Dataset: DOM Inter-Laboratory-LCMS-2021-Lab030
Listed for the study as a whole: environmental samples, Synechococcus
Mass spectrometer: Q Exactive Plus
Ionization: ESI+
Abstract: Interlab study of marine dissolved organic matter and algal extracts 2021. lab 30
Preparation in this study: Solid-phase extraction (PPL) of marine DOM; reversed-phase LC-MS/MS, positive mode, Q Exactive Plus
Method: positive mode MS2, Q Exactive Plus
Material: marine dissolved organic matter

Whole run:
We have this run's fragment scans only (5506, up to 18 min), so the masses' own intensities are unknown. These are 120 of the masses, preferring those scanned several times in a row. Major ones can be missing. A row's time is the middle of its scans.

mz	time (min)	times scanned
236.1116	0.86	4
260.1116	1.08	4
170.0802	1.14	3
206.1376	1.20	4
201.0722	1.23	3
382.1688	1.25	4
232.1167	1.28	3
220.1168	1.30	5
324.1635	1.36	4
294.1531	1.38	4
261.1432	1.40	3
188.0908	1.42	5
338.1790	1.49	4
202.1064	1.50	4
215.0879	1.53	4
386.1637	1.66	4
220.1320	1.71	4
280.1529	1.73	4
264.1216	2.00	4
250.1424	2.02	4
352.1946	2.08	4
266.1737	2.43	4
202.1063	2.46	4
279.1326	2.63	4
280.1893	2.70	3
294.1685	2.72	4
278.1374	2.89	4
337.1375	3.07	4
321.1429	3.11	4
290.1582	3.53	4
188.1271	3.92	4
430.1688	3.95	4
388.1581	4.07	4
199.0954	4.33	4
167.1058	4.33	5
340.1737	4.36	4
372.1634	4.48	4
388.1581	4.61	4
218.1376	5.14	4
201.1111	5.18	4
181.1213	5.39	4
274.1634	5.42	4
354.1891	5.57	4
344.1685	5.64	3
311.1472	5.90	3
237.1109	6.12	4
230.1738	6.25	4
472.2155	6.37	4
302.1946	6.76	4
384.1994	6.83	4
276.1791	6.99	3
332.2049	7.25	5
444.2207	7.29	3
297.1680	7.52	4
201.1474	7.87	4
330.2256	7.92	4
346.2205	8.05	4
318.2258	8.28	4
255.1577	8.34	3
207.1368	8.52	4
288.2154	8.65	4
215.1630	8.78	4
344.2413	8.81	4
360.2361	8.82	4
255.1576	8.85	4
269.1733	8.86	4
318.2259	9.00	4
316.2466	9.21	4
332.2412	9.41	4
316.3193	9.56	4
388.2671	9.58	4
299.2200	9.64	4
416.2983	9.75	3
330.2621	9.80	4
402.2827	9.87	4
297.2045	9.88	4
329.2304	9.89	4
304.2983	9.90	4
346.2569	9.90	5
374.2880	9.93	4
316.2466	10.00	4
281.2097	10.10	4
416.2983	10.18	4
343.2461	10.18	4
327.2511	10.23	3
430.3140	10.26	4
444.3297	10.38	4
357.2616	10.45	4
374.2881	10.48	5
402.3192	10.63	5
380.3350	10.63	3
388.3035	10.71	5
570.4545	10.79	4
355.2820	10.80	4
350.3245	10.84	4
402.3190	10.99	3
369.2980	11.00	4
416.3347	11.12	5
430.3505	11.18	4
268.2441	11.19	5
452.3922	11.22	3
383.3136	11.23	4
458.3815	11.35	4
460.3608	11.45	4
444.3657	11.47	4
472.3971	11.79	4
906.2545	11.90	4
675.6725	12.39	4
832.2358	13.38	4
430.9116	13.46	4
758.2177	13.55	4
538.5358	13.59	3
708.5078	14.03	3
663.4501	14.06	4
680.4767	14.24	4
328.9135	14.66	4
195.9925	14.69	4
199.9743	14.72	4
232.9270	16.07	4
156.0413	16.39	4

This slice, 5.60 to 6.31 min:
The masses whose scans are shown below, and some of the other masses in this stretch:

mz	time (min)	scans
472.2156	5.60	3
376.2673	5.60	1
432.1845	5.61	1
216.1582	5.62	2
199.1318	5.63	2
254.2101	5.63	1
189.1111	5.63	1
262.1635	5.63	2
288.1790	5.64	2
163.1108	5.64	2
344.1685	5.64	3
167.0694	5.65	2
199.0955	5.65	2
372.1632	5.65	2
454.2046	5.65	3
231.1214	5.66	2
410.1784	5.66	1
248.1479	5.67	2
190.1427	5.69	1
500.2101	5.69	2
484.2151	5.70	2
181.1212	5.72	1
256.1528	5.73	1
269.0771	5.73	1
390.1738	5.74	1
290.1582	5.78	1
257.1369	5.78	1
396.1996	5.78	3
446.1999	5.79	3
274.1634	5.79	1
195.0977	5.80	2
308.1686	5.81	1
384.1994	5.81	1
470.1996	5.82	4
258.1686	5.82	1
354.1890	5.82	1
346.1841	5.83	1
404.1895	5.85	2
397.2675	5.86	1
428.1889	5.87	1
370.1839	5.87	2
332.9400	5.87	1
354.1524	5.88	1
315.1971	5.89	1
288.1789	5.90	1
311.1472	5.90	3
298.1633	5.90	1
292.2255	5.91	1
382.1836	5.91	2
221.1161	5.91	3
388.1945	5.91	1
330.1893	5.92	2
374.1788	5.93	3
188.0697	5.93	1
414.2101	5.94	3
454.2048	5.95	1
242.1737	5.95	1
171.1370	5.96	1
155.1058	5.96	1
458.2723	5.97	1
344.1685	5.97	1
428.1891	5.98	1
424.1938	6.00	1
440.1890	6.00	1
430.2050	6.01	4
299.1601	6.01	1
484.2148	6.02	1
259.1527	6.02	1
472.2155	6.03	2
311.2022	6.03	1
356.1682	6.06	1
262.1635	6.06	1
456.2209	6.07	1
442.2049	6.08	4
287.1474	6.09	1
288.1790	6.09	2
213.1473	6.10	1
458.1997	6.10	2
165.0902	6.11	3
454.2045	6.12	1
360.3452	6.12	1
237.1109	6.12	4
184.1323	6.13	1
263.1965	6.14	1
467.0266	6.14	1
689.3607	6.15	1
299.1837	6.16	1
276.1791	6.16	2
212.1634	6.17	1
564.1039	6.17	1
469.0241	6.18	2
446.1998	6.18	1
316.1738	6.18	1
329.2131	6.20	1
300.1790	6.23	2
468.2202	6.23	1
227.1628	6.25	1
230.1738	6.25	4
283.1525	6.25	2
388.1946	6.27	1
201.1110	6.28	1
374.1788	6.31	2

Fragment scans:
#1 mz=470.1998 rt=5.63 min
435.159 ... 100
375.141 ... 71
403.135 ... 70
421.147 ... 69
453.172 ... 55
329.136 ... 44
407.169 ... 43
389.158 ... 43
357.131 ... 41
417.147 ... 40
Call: C22H32NO10+; most likely C22H28O10 as [M+NH4]+. No structure assigned.
Assigned peaks: 329.136 C19H21O5+; 357.131 C20H21O6+; 375.141 C20H23O7+; 389.158 C21H25O7+; 421.147 C21H25O9+; 453.172 C22H29O10+ (loss of NH3)

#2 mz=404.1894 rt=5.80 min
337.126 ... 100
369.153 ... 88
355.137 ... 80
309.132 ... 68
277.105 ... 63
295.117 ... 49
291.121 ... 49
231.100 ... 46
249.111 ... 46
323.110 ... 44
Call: C18H30NO9+; most likely C18H26O9 as [M+NH4]+. No structure assigned.
Assigned peaks: 277.105 C15H17O5+; 291.121 C16H19O5+; 295.117 C15H19O6+; 309.132 C16H21O6+; 323.110 C16H19O7+; 337.126 C17H21O7+; 355.137 C17H23O8+; 369.153 C18H25O8+ (loss of H2O + NH3)

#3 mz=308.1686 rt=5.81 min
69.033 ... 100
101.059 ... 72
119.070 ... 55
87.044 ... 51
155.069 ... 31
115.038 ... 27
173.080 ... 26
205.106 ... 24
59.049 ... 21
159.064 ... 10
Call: C13H26NO7+; most likely C13H22O7 as [M+NH4]+. No structure assigned. Likely class: Carboxylic acids and derivatives.
Assigned peaks: 59.049 C3H7O+; 69.033 C4H5O+; 87.044 C4H7O2+; 101.059 C5H9O2+; 115.038 C5H7O3+ (loss of C8H19NO4); 119.070 C5H11O3+ (loss of C8H15NO4); 155.069 C8H11O3+; 159.064 C7H11O4+ (loss of C6H15NO3); 173.080 C8H13O4+ (loss of C5H13NO3); 205.106 C9H17O5+ (loss of C4H9NO2)
Possible structures for C13H22O7 [M+NH4]+ (probability): COC(=O)CC(C)OC(=O)CC(C)OC(=O)CC(C)O, p=0.46; none of these, p=0.54

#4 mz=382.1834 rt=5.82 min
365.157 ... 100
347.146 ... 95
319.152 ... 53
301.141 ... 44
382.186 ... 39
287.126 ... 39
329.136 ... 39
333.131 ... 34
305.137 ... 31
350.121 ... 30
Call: Ion formula C19H28NO7+; adduct and structure open.
Assigned peaks: 287.126 C17H19O4+; 301.141 C18H21O4+; 305.137 C17H21O5+ (loss of C2H7NO2); 319.152 C18H23O5+ (loss of CH5NO2); 329.136 C19H21O5+ (loss of 2 H2O + NH3); 333.131 C18H21O6+; 347.146 C19H23O6+ (loss of H2O + NH3); 365.157 C19H25O7+ (loss of NH3); 382.186 C19H28NO7+ (precursor)

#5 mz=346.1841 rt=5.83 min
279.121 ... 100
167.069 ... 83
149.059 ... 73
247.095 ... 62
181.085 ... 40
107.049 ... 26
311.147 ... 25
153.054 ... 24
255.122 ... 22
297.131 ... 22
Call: C16H28NO7+; most likely C16H24O7 as [M+NH4]+. No structure assigned.
Assigned peaks: 107.049 C7H7O+; 149.059 C9H9O2+; 153.054 C8H9O3+ (loss of C8H19NO4); 167.069 C9H11O3+ (loss of C7H17NO4); 181.085 C10H13O3+ (loss of C6H15NO4); 247.095 C14H15O4+; 255.122 C13H19O5+ (loss of C3H9NO2); 279.121 C15H19O5+; 297.131 C15H21O6+; 311.147 C16H23O6+ (loss of H2O + NH3)

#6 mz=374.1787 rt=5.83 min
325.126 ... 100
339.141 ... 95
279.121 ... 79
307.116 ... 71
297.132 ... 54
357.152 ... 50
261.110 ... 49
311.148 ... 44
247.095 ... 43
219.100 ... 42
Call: Ion formula C17H28NO8+; adduct and structure open.
Assigned peaks: 247.095 C14H15O4+; 261.110 C15H17O4+; 279.121 C15H19O5+; 297.132 C15H21O6+ (loss of C2H7NO2); 307.116 C16H19O6+; 311.148 C16H23O6+ (loss of CH5NO2); 325.126 C16H21O7+; 339.141 C17H23O7+ (loss of H2O + NH3); 357.152 C17H25O8+ (loss of NH3)

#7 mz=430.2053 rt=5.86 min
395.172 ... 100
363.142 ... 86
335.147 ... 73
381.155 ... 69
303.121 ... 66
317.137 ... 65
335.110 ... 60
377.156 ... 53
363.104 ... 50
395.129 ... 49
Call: C20H32NO9+; most likely C20H28O9 as [M+NH4]+. No structure assigned. A better scan would help confirm this.
Assigned peaks: 303.121 C17H19O5+; 317.137 C18H21O5+; 335.110 C17H19O7+; 335.147 C18H23O6+; 363.142 C19H23O7+

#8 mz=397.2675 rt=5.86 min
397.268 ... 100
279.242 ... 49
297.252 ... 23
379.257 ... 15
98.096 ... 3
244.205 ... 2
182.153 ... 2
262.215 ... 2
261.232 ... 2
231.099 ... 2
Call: Tentative composition C21H37N2O5+.
Assigned peaks: 98.096 C6H12N+; 182.153 C11H20NO+; 244.205 C17H26N+ (loss of C4H11NO5); 261.232 C17H29N2+ (loss of C4H8O5); 262.215 C17H28NO+ (loss of C4H9NO4); 279.242 C17H31N2O+ (loss of C4H6O4); 297.252 C17H33N2O2+ (loss of C4H4O3); 379.257 C21H35N2O4+ (loss of H2O); 397.268 C21H37N2O5+ (precursor)

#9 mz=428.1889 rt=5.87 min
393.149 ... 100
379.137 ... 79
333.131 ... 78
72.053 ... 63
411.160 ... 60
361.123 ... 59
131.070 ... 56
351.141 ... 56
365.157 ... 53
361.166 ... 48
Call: C20H30NO9+; most likely C20H26O9 as [M+NH4]+. No structure assigned.
Assigned peaks: 131.070 C6H11O3+; 333.131 C18H21O6+; 365.157 C19H25O7+ (loss of CH5NO2); 379.137 C19H23O8+

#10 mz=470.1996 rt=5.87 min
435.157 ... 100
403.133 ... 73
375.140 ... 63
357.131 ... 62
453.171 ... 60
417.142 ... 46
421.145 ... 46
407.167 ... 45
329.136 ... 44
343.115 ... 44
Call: C22H32NO10+; most likely C22H28O10 as [M+NH4]+. No structure assigned.

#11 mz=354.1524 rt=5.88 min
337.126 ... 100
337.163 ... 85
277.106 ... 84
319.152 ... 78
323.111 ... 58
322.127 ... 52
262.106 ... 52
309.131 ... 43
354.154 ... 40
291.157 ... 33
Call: Ion formula C17H24NO7+; adduct and structure open.
Assigned peaks: 262.106 C14H16NO4+ (loss of C3H8O3); 277.106 C15H17O5+ (loss of C2H7NO2); 309.131 C16H21O6+ (loss of CH3NO); 322.127 C16H20NO6+ (loss of CH4O); 323.111 C16H19O7+ (loss of CH5N); 337.126 C17H21O7+ (loss of NH3); 354.154 C17H24NO7+ (precursor)

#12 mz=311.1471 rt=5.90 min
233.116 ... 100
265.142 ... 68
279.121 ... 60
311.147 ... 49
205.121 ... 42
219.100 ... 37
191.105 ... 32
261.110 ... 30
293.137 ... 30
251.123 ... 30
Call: Elutes with scan 5, and together they fit one molecule, C16H24O7, as [M+NH4]+ there and [M+H-H2O]+ here. The ion is then C16H23O6+.
Assigned peaks: 191.105 C12H15O2+ (loss of C4H8O4); 205.121 C13H17O2+ (loss of C3H6O4); 219.100 C13H15O3+ (loss of C3H8O3); 233.116 C14H17O3+ (loss of C2H6O3); 261.110 C15H17O4+; 265.142 C15H21O4+ (loss of CH2O2); 279.121 C15H19O5+ (loss of CH4O); 293.137 C16H21O5+ (loss of H2O); 311.147 C16H23O6+ (precursor)

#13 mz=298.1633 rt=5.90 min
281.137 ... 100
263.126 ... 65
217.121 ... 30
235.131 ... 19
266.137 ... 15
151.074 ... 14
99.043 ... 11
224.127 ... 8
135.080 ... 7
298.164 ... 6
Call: Ion formula C15H24NO5+; adduct and structure open.
Assigned peaks: 99.043 C5H7O2+ (loss of C10H17NO3); 135.080 C9H11O+ (loss of C6H13NO4); 151.074 C9H11O2+ (loss of C6H13NO3); 217.121 C14H17O2+; 224.127 C12H18NO3+ (loss of C3H6O2); 235.131 C14H19O3+ (loss of CH5NO2); 263.126 C15H19O4+ (loss of H2O + NH3); 266.137 C14H20NO4+ (loss of CH4O); 281.137 C15H21O5+ (loss of NH3); 298.164 C15H24NO5+ (precursor)

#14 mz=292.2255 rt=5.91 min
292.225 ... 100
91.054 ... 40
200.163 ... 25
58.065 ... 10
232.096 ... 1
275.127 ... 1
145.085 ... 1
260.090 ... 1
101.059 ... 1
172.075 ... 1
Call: C18H30NO2+; most likely C18H30NO2 as [M]+. No structure assigned. Likely class: Benzene and substituted derivatives.
Assigned peaks: 58.065 C3H8N+; 91.054 C7H7+; 200.163 C11H22NO2+ (loss of C7H8); 292.225 C18H30NO2+ (precursor)
Possible structures for C18H30NO2 [M]+ (probability): C[N+](C)(CCCCCCCCC(=O)O)Cc1ccccc1 (in silico), p=0.13; none of these, p=0.87

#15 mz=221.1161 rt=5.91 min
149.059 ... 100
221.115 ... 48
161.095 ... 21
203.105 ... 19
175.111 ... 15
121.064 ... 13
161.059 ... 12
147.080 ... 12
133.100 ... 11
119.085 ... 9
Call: Ion formula C13H17O3+; adduct and structure open.
Assigned peaks: 119.085 C9H11+ (loss of C4H6O3); 121.064 C8H9O+ (loss of C5H8O2); 133.100 C10H13+ (loss of C3H4O3); 147.080 C10H11O+ (loss of C3H6O2); 149.059 C9H9O2+ (loss of C4H8O); 161.059 C10H9O2+ (loss of C3H8O); 161.095 C11H13O+ (loss of C2H4O2); 175.111 C12H15O+ (loss of CH2O2); 203.105 C13H15O2+ (loss of H2O); 221.115 C13H17O3+ (precursor)

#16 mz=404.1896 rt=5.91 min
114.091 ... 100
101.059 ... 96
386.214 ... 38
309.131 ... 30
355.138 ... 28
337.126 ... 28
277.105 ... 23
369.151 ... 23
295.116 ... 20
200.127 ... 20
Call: Tentative composition C18H30NO9+.
Assigned peaks: 101.059 C5H9O2+; 200.127 C10H18NO3+; 277.105 C15H17O5+; 295.116 C15H19O6+; 309.131 C16H21O6+; 337.126 C17H21O7+; 369.151 C18H25O8+ (loss of H2O + NH3)

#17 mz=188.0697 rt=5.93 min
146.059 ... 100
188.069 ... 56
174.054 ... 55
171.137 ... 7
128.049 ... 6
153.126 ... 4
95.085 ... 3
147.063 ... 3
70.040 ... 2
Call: Ion formula C11H10NO2+; adduct and structure open.
Assigned peaks: 128.049 C9H6N+ (loss of C2H4O2); 146.059 C9H8NO+ (loss of C2H2O); 174.054 C10H8NO2+ (loss of CH2); 188.069 C11H10NO2+ (precursor)

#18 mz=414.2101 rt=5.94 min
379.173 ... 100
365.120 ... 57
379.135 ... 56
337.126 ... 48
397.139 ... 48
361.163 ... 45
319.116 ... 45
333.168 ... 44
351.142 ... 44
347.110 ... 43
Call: C20H32NO8+; most likely C20H28O8 as [M+NH4]+. No structure assigned.
Assigned peaks: 319.116 C17H19O6+; 333.168 C19H25O5+; 337.126 C17H21O7+; 351.142 C18H23O7+; 361.163 C20H25O6+ (loss of 2 H2O + NH3); 379.173 C20H27O7+ (loss of H2O + NH3)

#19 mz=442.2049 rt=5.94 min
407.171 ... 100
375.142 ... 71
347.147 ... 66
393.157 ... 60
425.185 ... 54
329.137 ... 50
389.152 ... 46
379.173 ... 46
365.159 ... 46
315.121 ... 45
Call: C21H32NO9+; most likely C21H28O9 as [M+NH4]+. No structure assigned. A better scan would help confirm this.
Assigned peaks: 315.121 C18H19O5+; 329.137 C19H21O5+; 347.147 C19H23O6+; 375.142 C20H23O7+; 379.173 C20H27O7+ (loss of CH5NO2)

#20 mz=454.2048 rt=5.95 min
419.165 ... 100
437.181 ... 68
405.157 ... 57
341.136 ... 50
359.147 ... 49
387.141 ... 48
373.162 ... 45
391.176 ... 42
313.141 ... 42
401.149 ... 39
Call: C22H32NO9+; most likely C22H28O9 as [M+NH4]+. No structure assigned.
Assigned peaks: 313.141 C19H21O4+; 341.136 C20H21O5+; 359.147 C20H23O6+; 373.162 C21H25O6+; 387.141 C21H23O7+

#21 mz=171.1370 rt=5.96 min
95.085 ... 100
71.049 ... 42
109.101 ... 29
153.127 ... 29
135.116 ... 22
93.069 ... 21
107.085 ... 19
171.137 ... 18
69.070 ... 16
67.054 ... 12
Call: C10H19O2+; most likely C10H18O2 as [M+H]+. No structure assigned.
Assigned peaks: 67.054 C5H7+ (loss of C5H12O2); 69.070 C5H9+ (loss of C5H10O2); 71.049 C4H7O+ (loss of C6H12O); 93.069 C7H9+; 95.085 C7H11+ (loss of C3H8O2); 107.085 C8H11+; 109.101 C8H13+ (loss of C2H6O2); 135.116 C10H15+ (loss of 2 H2O); 153.127 C10H17O+ (loss of H2O); 171.137 C10H19O2+ (precursor)
Possible structures for C10H18O2 [M+H]+ (probability): 3-propan-2-ylheptane-2,6-dione, CC(=O)CCC(C(C)=O)C(C)C, p=0.21; delta-Decalactone, CCCCCC1CCCC(=O)O1, p=0.08; decane-2,9-dione, CC(=O)CCCCCCC(C)=O, p=0.04; none of these, p=0.67

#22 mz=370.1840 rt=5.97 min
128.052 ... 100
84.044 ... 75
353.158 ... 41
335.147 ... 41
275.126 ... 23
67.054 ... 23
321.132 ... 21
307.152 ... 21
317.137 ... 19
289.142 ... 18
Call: Ion formula C18H28NO7+; adduct and structure open.
Assigned peaks: 67.054 C5H7+; 275.126 C16H19O4+; 289.142 C17H21O4+; 307.152 C17H23O5+ (loss of CH5NO2); 317.137 C18H21O5+ (loss of 2 H2O + NH3); 321.132 C17H21O6+; 335.147 C18H23O6+ (loss of H2O + NH3); 353.158 C18H25O7+ (loss of NH3)

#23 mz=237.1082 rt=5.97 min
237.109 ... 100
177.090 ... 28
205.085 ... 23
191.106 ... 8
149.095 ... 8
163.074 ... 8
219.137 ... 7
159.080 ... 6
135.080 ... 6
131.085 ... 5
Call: C11H18NaO4+; most likely C11H18O4 as [M+Na]+. No structure assigned. This ion alone may not settle the call.
Assigned peaks: 131.085 C10H11+; 135.080 C9H11O+; 149.095 C10H13O+; 159.080 C11H11O+; 163.074 C10H11O2+; 177.090 C11H13O2+; 237.109 C11H18NaO4+ (precursor)

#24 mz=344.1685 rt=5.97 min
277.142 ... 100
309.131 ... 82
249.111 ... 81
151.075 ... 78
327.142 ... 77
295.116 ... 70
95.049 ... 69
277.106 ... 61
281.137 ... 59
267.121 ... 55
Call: Ion formula C16H26NO7+; adduct and structure open.
Assigned peaks: 95.049 C6H7O+; 151.075 C9H11O2+ (loss of C7H15NO5); 249.111 C14H17O4+; 267.121 C14H19O5+ (loss of C2H7NO2); 277.106 C15H17O5+; 281.137 C15H21O5+ (loss of CH5NO2); 295.116 C15H19O6+; 309.131 C16H21O6+ (loss of H2O + NH3); 327.142 C16H23O7+ (loss of NH3)

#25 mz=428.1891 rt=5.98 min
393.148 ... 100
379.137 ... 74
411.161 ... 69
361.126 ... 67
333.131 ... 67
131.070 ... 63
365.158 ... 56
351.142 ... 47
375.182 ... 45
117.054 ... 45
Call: Ion formula C20H30NO9+; adduct and structure open.
Assigned peaks: 117.054 C5H9O3+; 131.070 C6H11O3+; 333.131 C18H21O6+; 351.142 C18H23O7+ (loss of C2H7NO2); 361.126 C19H21O7+; 365.158 C19H25O7+ (loss of CH5NO2); 379.137 C19H23O8+

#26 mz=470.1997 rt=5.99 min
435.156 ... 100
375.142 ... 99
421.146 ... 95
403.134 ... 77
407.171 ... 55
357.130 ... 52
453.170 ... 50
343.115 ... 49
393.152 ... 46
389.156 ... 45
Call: C22H32NO10+; most likely C22H28O10 as [M+NH4]+. No structure assigned.
Assigned peaks: 343.115 C19H19O6+; 375.142 C20H23O7+; 389.156 C21H25O7+; 393.152 C20H25O8+ (loss of C2H7NO2)

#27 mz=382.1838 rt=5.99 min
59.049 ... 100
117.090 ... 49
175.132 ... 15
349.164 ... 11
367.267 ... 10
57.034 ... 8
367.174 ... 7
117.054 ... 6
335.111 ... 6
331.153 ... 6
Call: C19H28NO7+; most likely C19H24O7 as [M+NH4]+. No structure assigned. A better scan would help confirm this.
Assigned peaks: 57.034 C3H5O+; 59.049 C3H7O+; 117.054 C5H9O3+; 117.090 C6H13O2+; 175.132 C9H19O3+

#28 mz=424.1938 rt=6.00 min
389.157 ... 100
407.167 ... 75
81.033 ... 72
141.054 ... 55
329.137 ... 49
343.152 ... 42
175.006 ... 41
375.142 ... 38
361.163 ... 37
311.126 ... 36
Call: Ion formula C21H30NO8+; adduct and structure open.
Assigned peaks: 81.033 C5H5O+; 141.054 C7H9O3+; 311.126 C19H19O4+; 329.137 C19H21O5+; 343.152 C20H23O5+; 361.163 C20H25O6+ (loss of CH5NO2); 375.142 C20H23O7+; 389.157 C21H25O7+ (loss of H2O + NH3); 407.167 C21H27O8+ (loss of NH3)

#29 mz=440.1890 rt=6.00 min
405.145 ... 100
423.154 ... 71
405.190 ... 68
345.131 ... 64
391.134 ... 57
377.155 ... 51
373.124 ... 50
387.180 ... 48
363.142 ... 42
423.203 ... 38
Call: Tentative composition C21H30NO9+. This ion alone may not settle the call.

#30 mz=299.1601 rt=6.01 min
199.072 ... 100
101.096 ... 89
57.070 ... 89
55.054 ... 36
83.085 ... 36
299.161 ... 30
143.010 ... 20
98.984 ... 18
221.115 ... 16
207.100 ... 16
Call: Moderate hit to Bis(2-butoxyethyl) hydrogen phosphate, CCCCOCCOP(=O)(O)OCCOCCCC; C12H27O6P as [M+H]+. The formula is firmer than the structure.
Assigned peaks: 55.054 C4H7+; 57.070 C4H9+; 83.085 C6H11+; 98.984 H4O4P+; 101.096 C6H13O+ (loss of C6H15O5P); 143.010 C2H8O5P+ (loss of C10H20O); 199.072 C6H16O5P+ (loss of C6H12O); 299.161 C12H28O6P+ (precursor)

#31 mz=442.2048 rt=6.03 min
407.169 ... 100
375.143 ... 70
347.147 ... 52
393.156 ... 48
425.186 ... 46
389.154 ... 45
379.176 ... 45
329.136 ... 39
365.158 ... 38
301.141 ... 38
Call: C21H32NO9+; most likely C21H28O9 as [M+NH4]+. No structure assigned.

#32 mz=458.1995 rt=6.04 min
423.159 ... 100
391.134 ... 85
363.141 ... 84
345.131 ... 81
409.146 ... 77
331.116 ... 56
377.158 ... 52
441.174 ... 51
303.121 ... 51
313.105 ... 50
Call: Ion formula C21H32NO10+; adduct and structure open.
Assigned peaks: 313.105 C18H17O5+; 331.116 C18H19O6+; 345.131 C19H21O6+; 363.141 C19H23O7+; 377.158 C20H25O7+; 409.146 C20H25O9+; 441.174 C21H29O10+ (loss of NH3)

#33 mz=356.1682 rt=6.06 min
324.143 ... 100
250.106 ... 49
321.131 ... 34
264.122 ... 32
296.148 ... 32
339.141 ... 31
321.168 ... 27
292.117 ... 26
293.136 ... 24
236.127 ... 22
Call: Ion formula C17H26NO7+; adduct and structure open.
Assigned peaks: 236.127 C13H18NO3+ (loss of C4H8O4); 250.106 C13H16NO4+ (loss of C4H10O3); 264.122 C14H18NO4+ (loss of C3H8O3); 292.117 C15H18NO5+; 293.136 C16H21O5+ (loss of CH5NO2); 296.148 C15H22NO5+ (loss of C2H4O2); 321.131 C17H21O6+ (loss of H2O + NH3); 324.143 C16H22NO6+ (loss of CH4O); 339.141 C17H23O7+ (loss of NH3)

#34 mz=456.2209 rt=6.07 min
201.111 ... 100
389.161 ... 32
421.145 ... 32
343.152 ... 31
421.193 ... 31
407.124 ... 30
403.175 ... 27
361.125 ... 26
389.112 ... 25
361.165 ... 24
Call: Tentative composition C22H34NO9+.

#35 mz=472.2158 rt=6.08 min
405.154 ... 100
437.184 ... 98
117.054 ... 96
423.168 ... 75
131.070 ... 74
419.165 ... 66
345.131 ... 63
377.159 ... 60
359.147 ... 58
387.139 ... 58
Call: C22H34NO10+; most likely C22H30O10 as [M+NH4]+. No structure assigned.

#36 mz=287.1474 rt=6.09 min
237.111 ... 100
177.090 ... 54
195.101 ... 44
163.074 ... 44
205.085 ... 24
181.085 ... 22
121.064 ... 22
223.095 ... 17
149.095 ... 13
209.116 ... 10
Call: C14H23O6+; most likely C14H22O6 as [M+H]+. No structure assigned.
Assigned peaks: 121.064 C8H9O+ (loss of C6H14O5); 149.095 C10H13O+ (loss of C4H10O5); 177.090 C11H13O2+; 181.085 C10H13O3+ (loss of C4H10O3); 195.101 C11H15O3+ (loss of C3H8O3); 205.085 C12H13O3+; 209.116 C12H17O3+ (loss of C2H6O3); 223.095 C12H15O4+; 237.111 C13H17O4+

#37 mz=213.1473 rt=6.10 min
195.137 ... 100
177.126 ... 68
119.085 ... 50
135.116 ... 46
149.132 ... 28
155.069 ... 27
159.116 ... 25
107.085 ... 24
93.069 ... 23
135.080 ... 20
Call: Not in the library, but it fragments like Loliolide (CC1(C)CC(O)CC2(C)OC(=O)C=C12) offset by +16.0313 = +CH4. So [M+H]+ of C12H20O3. The link is tentative.
Assigned peaks: 93.069 C7H9+ (loss of C5H12O3); 107.085 C8H11+ (loss of C4H10O3); 119.085 C9H11+; 135.080 C9H11O+; 135.116 C10H15+ (loss of C2H6O3); 149.132 C11H17+ (loss of CH2O2 + H2O); 159.116 C12H15+ (loss of 3 H2O); 177.126 C12H17O+ (loss of 2 H2O); 195.137 C12H19O2+ (loss of H2O)

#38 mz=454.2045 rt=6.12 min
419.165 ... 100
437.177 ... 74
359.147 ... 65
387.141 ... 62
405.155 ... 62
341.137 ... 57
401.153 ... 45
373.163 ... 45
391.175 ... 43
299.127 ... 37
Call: C22H32NO9+; most likely C22H28O9 as [M+NH4]+. No structure assigned.
Assigned peaks: 341.137 C20H21O5+; 359.147 C20H23O6+; 373.163 C21H25O6+; 387.141 C21H23O7+; 437.177 C22H29O9+ (loss of NH3)

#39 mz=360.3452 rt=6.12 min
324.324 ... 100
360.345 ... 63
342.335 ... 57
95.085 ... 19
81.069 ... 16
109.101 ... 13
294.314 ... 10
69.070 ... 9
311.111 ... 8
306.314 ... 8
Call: C21H46NO3+; most likely C21H45NO3 as [M+H]+. No structure assigned.
Assigned peaks: 69.070 C5H9+; 81.069 C6H9+; 95.085 C7H11+; 109.101 C8H13+; 294.314 C20H40N+; 306.314 C21H40N+ (loss of 3 H2O); 324.324 C21H42NO+ (loss of 2 H2O); 342.335 C21H44NO2+ (loss of H2O); 360.345 C21H46NO3+ (precursor)

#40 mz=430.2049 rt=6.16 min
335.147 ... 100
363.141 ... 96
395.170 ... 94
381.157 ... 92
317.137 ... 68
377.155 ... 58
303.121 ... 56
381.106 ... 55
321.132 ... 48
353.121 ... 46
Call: Ion formula C20H32NO9+; adduct and structure open.

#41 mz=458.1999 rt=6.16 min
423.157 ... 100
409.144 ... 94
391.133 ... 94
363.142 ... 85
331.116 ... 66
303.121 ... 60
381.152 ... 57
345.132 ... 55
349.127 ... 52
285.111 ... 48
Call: C21H32NO10+; most likely C21H28O10 as [M+NH4]+. No structure assigned.
Assigned peaks: 331.116 C18H19O6+; 345.132 C19H21O6+; 349.127 C18H21O7+; 363.142 C19H23O7+; 381.152 C19H25O8+ (loss of C2H7NO2)

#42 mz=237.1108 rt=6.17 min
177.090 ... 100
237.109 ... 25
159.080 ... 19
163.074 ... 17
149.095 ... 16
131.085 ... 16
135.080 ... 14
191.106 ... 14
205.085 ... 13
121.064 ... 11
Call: Ion formula C13H17O4+; adduct and structure open.
Assigned peaks: 121.064 C8H9O+ (loss of C5H8O3); 131.085 C10H11+ (loss of C3H6O4); 135.080 C9H11O+ (loss of C4H6O3); 149.095 C10H13O+ (loss of C3H4O3); 159.080 C11H11O+ (loss of C2H6O3); 163.074 C10H11O2+ (loss of C3H6O2); 177.090 C11H13O2+ (loss of C2H4O2); 191.106 C12H15O2+ (loss of CH2O2); 205.085 C12H13O3+ (loss of CH4O); 237.109 C13H17O4+ (precursor)

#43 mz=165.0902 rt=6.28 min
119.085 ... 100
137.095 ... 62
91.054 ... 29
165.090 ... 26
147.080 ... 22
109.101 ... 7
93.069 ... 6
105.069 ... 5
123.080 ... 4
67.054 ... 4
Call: Ion formula C10H13O2+; adduct and structure open.
Assigned peaks: 67.054 C5H7+ (loss of C5H6O2); 91.054 C7H7+ (loss of C3H6O2); 93.069 C7H9+ (loss of C3H4O2); 105.069 C8H9+ (loss of C2H4O2); 109.101 C8H13+ (loss of C2O2); 119.085 C9H11+ (loss of CH2O2); 123.080 C8H11O+ (loss of C2H2O); 137.095 C9H13O+ (loss of CO); 147.080 C10H11O+ (loss of H2O); 165.090 C10H13O2+ (precursor)

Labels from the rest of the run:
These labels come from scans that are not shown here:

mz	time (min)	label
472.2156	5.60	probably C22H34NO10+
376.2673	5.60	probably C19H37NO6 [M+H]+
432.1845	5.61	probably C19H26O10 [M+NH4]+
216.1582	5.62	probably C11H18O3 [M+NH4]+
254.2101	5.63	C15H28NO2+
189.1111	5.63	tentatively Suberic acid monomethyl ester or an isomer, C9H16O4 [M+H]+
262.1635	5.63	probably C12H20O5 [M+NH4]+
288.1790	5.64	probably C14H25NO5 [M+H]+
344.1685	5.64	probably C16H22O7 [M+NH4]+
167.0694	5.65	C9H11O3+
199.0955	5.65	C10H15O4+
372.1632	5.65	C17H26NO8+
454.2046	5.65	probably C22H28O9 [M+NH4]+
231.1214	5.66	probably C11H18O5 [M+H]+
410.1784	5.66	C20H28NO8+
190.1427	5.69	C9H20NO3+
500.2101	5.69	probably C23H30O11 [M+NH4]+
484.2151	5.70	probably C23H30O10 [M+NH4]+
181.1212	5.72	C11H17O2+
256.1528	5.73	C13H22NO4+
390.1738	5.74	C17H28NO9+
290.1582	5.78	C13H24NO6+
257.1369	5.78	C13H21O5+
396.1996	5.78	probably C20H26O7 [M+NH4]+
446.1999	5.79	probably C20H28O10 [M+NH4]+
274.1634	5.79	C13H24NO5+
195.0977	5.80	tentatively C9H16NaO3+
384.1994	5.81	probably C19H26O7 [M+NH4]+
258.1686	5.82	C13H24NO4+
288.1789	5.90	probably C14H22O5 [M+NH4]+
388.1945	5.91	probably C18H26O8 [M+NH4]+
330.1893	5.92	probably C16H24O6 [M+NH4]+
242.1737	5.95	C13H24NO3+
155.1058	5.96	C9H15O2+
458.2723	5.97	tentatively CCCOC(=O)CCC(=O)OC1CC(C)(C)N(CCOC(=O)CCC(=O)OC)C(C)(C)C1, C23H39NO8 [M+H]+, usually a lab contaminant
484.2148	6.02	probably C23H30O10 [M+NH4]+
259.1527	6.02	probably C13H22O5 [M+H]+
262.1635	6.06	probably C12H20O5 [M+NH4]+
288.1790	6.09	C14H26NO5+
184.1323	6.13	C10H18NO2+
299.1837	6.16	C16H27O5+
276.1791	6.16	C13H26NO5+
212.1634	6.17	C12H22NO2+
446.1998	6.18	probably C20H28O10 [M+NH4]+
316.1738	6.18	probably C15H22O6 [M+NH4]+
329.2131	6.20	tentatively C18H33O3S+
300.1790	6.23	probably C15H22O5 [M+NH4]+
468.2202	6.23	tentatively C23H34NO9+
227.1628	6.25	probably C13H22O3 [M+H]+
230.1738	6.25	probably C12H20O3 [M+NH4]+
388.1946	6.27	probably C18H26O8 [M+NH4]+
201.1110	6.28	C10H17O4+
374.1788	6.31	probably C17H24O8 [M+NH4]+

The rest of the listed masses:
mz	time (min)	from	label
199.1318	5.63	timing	probably [M+H]+ of the molecule that gives 216.1582 (C11H18O3)
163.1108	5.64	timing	probably [M+H-2H2O]+ of the molecule that gives 216.1582 (C11H18O3)
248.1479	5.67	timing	probably [M+NH4]+ of the molecule that gives 231.1214 (C11H18O5)
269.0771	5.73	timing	probably [M+K]+ of the molecule that gives 231.1214 (C11H18O5)
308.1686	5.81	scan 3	probably C13H22O7 [M+NH4]+
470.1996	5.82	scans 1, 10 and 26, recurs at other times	probably C22H28O10 [M+NH4]+ (perhaps background, or a peak's tail)
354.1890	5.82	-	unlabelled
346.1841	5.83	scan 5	probably C16H24O7 [M+NH4]+
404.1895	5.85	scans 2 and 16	probably C18H26O9 [M+NH4]+
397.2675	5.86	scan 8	tentatively C21H37N2O5+
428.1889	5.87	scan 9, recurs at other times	probably C20H26O9 [M+NH4]+ (perhaps background, or a peak's tail)
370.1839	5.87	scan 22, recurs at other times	C18H28NO7+ (perhaps background, or a peak's tail)
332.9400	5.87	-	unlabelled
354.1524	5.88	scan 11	C17H24NO7+
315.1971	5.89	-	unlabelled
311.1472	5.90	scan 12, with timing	probably [M+H-H2O]+ of the molecule that gives 346.1841 (C16H24O7)
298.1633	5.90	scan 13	C15H24NO5+
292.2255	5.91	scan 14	probably C18H30NO2 [M]+
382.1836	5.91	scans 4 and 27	probably C19H24O7 [M+NH4]+
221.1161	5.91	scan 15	C13H17O3+
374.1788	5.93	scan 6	C17H28NO8+
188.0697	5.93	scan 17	C11H10NO2+
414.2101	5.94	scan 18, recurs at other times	probably C20H28O8 [M+NH4]+ (perhaps background, or a peak's tail)
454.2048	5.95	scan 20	probably C22H28O9 [M+NH4]+
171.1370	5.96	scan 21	probably C10H18O2 [M+H]+
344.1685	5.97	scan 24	C16H26NO7+
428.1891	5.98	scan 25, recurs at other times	C20H30NO9+ (perhaps background, or a peak's tail)
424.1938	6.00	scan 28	C21H30NO8+
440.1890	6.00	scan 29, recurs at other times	tentatively C21H30NO9+ (perhaps background, or a peak's tail)
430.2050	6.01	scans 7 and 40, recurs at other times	probably C20H28O9 [M+NH4]+ (perhaps background, or a peak's tail)
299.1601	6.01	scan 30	tentatively Bis(2-butoxyethyl) hydrogen phosphate or an isomer, C12H27O6P [M+H]+, usually a lab contaminant
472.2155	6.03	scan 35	probably C22H30O10 [M+NH4]+
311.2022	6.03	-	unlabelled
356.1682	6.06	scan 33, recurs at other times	C17H26NO7+ (perhaps background, or a peak's tail)
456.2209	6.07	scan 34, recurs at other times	tentatively C22H34NO9+ (perhaps background, or a peak's tail)
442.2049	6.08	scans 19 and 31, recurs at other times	probably C21H28O9 [M+NH4]+ (perhaps background, or a peak's tail)
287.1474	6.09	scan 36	probably C14H22O6 [M+H]+
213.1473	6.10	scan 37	probably C12H20O3 [M+H]+
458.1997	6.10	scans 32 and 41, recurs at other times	probably C21H28O10 [M+NH4]+ (perhaps background, or a peak's tail)
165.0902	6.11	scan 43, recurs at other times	C10H13O2+ (perhaps background, or a peak's tail)
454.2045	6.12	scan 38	probably C22H28O9 [M+NH4]+
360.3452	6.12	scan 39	probably C21H45NO3 [M+H]+
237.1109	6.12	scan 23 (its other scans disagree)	probably C11H18O4 [M+Na]+
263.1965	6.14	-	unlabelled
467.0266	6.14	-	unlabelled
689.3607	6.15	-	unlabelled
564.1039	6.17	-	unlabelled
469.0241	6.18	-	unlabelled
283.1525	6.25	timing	probably [M+H]+ of the molecule that gives 300.1790 (C15H22O5)

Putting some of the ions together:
- At 5.62 min, 3 masses probably come from one molecule, C11H18O3: 216.1582 [M+NH4]+, 199.1318 [M+H]+ and 163.1108 [M+H-2H2O]+.
- At 5.66 min, 3 masses probably come from one molecule, C11H18O5: 231.1214 [M+H]+, 248.1479 [M+NH4]+ and 269.0771 [M+K]+.
- At 5.83 min, 2 masses probably come from one molecule, C16H24O7: 346.1841 [M+NH4]+ and 311.1472 [M+H-H2O]+.
- At 6.23 min, 2 masses probably come from one molecule, C15H22O5: 300.1790 [M+NH4]+ and 283.1525 [M+H]+.